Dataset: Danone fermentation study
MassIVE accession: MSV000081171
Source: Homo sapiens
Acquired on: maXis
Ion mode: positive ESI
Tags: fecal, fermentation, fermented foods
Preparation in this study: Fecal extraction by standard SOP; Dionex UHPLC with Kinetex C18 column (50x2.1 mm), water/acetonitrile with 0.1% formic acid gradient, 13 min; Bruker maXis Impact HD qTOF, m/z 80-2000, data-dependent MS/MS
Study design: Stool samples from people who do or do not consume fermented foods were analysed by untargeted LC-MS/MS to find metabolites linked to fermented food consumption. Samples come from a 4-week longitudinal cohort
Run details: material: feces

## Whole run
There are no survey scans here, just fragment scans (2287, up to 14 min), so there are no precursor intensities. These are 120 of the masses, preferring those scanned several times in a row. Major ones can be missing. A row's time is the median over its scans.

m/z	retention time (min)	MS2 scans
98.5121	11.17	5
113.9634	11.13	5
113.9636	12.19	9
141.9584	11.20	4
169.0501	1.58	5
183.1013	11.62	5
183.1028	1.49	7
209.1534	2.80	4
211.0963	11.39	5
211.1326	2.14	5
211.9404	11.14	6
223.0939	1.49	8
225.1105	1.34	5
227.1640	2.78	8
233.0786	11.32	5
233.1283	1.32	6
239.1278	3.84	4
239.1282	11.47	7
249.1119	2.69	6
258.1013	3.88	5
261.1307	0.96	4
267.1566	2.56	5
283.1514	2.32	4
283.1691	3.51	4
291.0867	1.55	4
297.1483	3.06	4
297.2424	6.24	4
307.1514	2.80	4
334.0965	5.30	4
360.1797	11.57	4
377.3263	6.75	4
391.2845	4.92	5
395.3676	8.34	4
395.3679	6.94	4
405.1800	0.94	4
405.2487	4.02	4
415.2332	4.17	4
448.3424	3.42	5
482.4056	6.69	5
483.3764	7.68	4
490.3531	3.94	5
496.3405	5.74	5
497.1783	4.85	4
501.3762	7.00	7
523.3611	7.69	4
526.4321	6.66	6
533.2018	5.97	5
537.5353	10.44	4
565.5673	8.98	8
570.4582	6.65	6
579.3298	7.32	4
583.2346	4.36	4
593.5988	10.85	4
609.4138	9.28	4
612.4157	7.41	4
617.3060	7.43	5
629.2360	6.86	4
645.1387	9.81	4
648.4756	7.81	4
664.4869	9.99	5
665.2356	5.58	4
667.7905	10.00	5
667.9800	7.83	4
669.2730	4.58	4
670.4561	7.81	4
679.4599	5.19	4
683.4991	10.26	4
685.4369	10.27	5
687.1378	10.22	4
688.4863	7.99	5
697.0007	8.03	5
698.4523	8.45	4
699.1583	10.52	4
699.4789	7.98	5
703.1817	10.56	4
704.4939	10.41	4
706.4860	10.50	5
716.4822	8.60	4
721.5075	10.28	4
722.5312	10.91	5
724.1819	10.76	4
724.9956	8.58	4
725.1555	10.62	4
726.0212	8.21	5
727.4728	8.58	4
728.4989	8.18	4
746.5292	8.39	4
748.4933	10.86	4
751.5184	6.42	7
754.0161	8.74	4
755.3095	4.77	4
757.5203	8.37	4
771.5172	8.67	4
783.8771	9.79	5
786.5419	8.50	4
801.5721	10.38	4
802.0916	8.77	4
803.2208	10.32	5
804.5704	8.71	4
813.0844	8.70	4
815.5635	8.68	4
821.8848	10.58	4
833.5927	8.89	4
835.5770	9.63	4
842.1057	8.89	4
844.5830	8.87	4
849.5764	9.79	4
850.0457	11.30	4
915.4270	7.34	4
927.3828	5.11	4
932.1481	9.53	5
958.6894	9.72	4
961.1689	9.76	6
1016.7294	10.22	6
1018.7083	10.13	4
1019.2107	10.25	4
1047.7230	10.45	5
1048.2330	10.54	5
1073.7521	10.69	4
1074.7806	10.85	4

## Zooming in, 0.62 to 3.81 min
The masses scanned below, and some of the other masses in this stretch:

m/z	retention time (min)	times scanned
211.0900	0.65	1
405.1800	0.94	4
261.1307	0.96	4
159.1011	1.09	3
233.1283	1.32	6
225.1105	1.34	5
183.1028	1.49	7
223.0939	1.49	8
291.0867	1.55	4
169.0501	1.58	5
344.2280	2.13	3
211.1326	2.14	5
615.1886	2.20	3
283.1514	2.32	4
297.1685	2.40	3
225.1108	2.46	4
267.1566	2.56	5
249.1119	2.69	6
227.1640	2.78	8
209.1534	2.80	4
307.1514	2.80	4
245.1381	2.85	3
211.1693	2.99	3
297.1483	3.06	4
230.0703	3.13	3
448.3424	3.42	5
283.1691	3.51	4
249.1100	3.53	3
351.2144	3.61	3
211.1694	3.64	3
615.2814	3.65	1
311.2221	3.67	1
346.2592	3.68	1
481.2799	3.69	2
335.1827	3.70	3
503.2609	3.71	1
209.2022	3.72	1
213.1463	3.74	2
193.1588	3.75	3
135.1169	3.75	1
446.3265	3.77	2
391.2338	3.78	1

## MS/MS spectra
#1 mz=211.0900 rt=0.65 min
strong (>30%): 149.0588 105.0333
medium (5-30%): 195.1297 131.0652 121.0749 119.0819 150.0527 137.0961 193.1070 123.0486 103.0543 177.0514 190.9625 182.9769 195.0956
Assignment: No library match. No confident formula. Small ions: 137.0961 C9H13O+, 103.0543 C8H7+.

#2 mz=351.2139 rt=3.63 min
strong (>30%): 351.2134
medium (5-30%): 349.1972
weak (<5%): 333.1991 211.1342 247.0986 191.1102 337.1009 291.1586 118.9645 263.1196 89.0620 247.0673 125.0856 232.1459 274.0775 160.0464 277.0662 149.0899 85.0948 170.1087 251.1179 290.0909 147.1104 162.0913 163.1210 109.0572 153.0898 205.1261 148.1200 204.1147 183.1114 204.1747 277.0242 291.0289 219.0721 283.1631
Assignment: Tentative composition C18H32NaO5+. This scan alone may not settle the call.

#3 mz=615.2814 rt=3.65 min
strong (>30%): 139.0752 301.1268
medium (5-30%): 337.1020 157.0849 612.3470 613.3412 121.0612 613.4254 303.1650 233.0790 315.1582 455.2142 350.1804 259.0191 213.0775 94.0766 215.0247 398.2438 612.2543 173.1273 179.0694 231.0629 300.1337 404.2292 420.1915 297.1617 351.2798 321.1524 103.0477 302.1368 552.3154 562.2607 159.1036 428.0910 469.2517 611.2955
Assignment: Tentative composition C34H39N4O7+.
Peak formulas, by exact mass: 121.0612 = C3H9N2O3+ | 139.0752 = C8H11O2+ | 157.0849 = C8H13O3+ | 173.1273 = C8H17N2O2+ | 179.0694 = C10H11O3+ | 213.0775 = C11H9N4O+ | 233.0790 = C11H11N3O3+• | 300.1337 = C16H18N3O3+ | 303.1650 = C12H23N4O5+ | 315.1582 = C19H23O4+ | 398.2438 = C23H32N3O3+ | 420.1915 = C24H26N3O4+

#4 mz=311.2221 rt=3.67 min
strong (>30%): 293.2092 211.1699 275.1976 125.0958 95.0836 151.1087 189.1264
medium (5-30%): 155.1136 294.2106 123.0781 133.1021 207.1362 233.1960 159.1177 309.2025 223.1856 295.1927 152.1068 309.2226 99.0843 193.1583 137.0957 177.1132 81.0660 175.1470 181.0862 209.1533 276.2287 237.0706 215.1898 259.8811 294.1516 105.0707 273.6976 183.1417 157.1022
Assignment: Tentative composition C18H31O4+.

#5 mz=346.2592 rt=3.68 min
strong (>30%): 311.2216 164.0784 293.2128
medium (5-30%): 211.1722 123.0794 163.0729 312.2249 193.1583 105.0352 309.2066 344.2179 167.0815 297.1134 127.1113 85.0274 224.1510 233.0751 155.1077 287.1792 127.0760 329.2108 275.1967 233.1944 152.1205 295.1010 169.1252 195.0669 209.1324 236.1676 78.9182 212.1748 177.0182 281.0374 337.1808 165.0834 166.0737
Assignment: Tentative composition C18H36NO5+.

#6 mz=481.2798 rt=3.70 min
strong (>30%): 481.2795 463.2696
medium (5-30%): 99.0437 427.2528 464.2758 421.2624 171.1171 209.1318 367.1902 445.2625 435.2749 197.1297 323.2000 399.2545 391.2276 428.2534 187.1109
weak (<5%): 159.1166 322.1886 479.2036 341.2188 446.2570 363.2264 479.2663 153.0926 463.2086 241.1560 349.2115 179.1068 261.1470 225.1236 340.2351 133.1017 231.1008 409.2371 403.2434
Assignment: Ion C26H41O8+, likely [M+H]+ of C26H40O8; structure open.
Peak formulas, by exact mass: 99.0437 = C5H7O2+ | 133.1017 = C10H13+ | 159.1166 = C12H15+ | 171.1171 = C13H15+ | 179.1068 = C11H15O2+ | 187.1109 = C13H15O+ | 209.1318 = C16H17+ | 231.1008 = C14H15O3+ | 367.1902 = C23H27O4+ | 391.2276 = C26H31O3+ | 409.2371 = C26H33O4+ | 435.2749 = C25H39O6+ (loss of CH2O2) | 463.2696 = C26H39O7+ (loss of H2O) | 481.2795 = C26H41O8+ precursor

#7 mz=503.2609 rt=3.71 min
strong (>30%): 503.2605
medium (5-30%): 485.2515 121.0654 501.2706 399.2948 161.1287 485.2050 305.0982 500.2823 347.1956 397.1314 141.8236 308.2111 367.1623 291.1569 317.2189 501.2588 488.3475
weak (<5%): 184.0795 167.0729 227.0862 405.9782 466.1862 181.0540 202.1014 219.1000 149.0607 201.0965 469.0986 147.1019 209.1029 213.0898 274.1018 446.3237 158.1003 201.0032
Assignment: Comes out with scan 6, and together they fit one molecule, C26H40O8, as [M+H]+ there and [M+Na]+ here. So this ion is probably C26H40NaO8+.

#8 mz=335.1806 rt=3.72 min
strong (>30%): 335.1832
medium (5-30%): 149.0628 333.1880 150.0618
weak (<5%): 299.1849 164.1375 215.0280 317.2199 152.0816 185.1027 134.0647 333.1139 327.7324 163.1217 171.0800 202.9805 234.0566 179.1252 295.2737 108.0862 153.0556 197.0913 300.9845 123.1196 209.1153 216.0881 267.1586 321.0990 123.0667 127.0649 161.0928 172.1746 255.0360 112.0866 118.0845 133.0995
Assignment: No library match. No confident formula. Small ions: 152.0816 C7H10N3O+, 123.0667 C5H7N4+, 112.0866 C5H10N3+.

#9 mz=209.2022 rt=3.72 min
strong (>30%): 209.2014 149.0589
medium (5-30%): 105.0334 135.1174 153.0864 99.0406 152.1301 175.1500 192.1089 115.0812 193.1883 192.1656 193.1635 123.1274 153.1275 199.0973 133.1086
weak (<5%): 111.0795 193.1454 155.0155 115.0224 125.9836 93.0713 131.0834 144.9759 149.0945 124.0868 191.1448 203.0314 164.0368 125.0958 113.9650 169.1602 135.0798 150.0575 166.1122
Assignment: Tentative composition C13H25N2+. This scan alone may not settle the call.

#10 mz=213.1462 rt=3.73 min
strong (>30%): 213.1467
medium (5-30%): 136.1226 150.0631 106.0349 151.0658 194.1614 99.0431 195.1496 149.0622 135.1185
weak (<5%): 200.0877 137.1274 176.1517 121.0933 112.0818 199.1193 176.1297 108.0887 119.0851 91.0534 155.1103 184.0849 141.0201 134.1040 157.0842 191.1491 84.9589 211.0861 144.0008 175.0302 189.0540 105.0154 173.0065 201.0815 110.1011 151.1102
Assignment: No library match. No confident formula. Mass differences fit C4H8 to 157.0842.

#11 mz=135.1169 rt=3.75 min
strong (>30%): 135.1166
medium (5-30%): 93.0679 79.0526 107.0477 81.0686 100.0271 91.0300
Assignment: Ion formula C10H15+; adduct and structure open.

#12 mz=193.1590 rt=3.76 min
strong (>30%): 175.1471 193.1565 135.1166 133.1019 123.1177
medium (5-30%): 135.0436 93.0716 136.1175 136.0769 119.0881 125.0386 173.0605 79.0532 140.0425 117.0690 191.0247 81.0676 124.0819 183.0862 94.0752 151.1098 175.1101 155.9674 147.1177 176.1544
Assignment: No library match. No confident formula. Mass differences fit H2O to 175.1471. Small ions: 135.1166 C10H15+.

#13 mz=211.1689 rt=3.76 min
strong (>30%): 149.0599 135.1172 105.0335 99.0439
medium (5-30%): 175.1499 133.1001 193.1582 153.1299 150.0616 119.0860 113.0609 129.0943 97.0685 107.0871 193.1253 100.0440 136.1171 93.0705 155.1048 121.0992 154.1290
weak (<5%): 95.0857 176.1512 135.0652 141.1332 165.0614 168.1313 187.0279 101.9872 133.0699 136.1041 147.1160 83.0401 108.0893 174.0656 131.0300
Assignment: Ion formula C13H23O2+; adduct and structure open. This scan alone may not settle the call.

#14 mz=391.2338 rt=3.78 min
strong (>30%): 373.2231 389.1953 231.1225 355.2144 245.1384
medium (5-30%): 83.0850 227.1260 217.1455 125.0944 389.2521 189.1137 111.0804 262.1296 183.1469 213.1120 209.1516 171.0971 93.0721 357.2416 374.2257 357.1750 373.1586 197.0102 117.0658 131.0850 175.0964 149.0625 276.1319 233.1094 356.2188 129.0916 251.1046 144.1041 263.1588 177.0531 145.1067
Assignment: Ion C20H31N4O4+, likely [M+H]+ of C20H30N4O4; structure open. This scan alone may not settle the call.
Peak formulas, by exact mass: 83.0850 = C6H11+ | 111.0804 = C7H11O+ | 117.0658 = C4H9N2O2+ | 129.0916 = C7H13O2+ | 131.0850 = C10H11+ | 175.0964 = C8H15O4+ | 189.1137 = C10H13N4+ | 213.1120 = C11H17O4+ | 227.1260 = C10H17N3O3+• | 373.2231 = C20H29N4O3+ (loss of H2O)

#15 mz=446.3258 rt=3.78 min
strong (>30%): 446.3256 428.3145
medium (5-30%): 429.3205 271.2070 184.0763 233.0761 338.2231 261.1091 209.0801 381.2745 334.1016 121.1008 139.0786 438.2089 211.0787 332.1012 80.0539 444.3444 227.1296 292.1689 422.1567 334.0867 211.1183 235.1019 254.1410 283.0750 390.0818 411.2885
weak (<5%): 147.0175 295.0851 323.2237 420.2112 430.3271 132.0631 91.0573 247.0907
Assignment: Tentative composition C27H44NO4+.

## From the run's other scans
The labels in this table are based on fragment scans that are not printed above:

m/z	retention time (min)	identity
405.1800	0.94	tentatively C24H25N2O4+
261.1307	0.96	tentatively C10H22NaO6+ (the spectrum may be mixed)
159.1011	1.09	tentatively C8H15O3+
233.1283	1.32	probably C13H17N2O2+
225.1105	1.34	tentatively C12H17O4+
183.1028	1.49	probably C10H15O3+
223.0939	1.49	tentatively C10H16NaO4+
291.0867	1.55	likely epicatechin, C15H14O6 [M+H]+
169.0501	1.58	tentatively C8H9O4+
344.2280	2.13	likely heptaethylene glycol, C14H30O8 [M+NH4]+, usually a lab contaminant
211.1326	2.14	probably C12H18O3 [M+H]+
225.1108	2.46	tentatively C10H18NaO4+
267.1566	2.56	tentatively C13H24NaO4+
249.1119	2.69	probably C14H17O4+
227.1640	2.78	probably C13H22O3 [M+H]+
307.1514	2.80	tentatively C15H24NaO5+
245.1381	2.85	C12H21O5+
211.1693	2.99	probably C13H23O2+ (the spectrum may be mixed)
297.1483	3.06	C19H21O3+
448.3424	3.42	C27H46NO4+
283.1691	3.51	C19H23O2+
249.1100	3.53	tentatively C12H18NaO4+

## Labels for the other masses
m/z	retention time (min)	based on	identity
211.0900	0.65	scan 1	unknown
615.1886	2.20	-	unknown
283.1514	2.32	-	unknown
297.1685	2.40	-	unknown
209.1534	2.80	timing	probably [M+H-H2O]+ of the molecule that gives 227.1640 (C13H22O3)
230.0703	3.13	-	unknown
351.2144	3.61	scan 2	tentatively C18H32NaO5+
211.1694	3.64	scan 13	probably C13H23O2+
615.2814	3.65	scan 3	tentatively C34H39N4O7+
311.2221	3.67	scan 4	tentatively C18H31O4+
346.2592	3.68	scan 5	tentatively C18H36NO5+
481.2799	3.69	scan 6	probably C26H40O8 [M+H]+
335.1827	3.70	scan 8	unknown
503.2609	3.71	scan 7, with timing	probably [M+Na]+ of the molecule that gives 481.2799 (C26H40O8)
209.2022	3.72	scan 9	tentatively C13H25N2+
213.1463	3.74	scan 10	unknown
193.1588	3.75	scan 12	unknown
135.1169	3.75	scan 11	probably C10H15+
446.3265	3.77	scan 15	tentatively C27H44NO4+
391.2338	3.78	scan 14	probably C20H30N4O4 [M+H]+

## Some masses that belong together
- At 2.78 min, 2 masses probably come from one molecule, C13H22O3: 227.1640 [M+H]+ and 209.1534 [M+H-H2O]+.
- At 3.69 min, 2 masses probably come from one molecule, C26H40O8: 481.2799 [M+H]+ and 503.2609 [M+Na]+.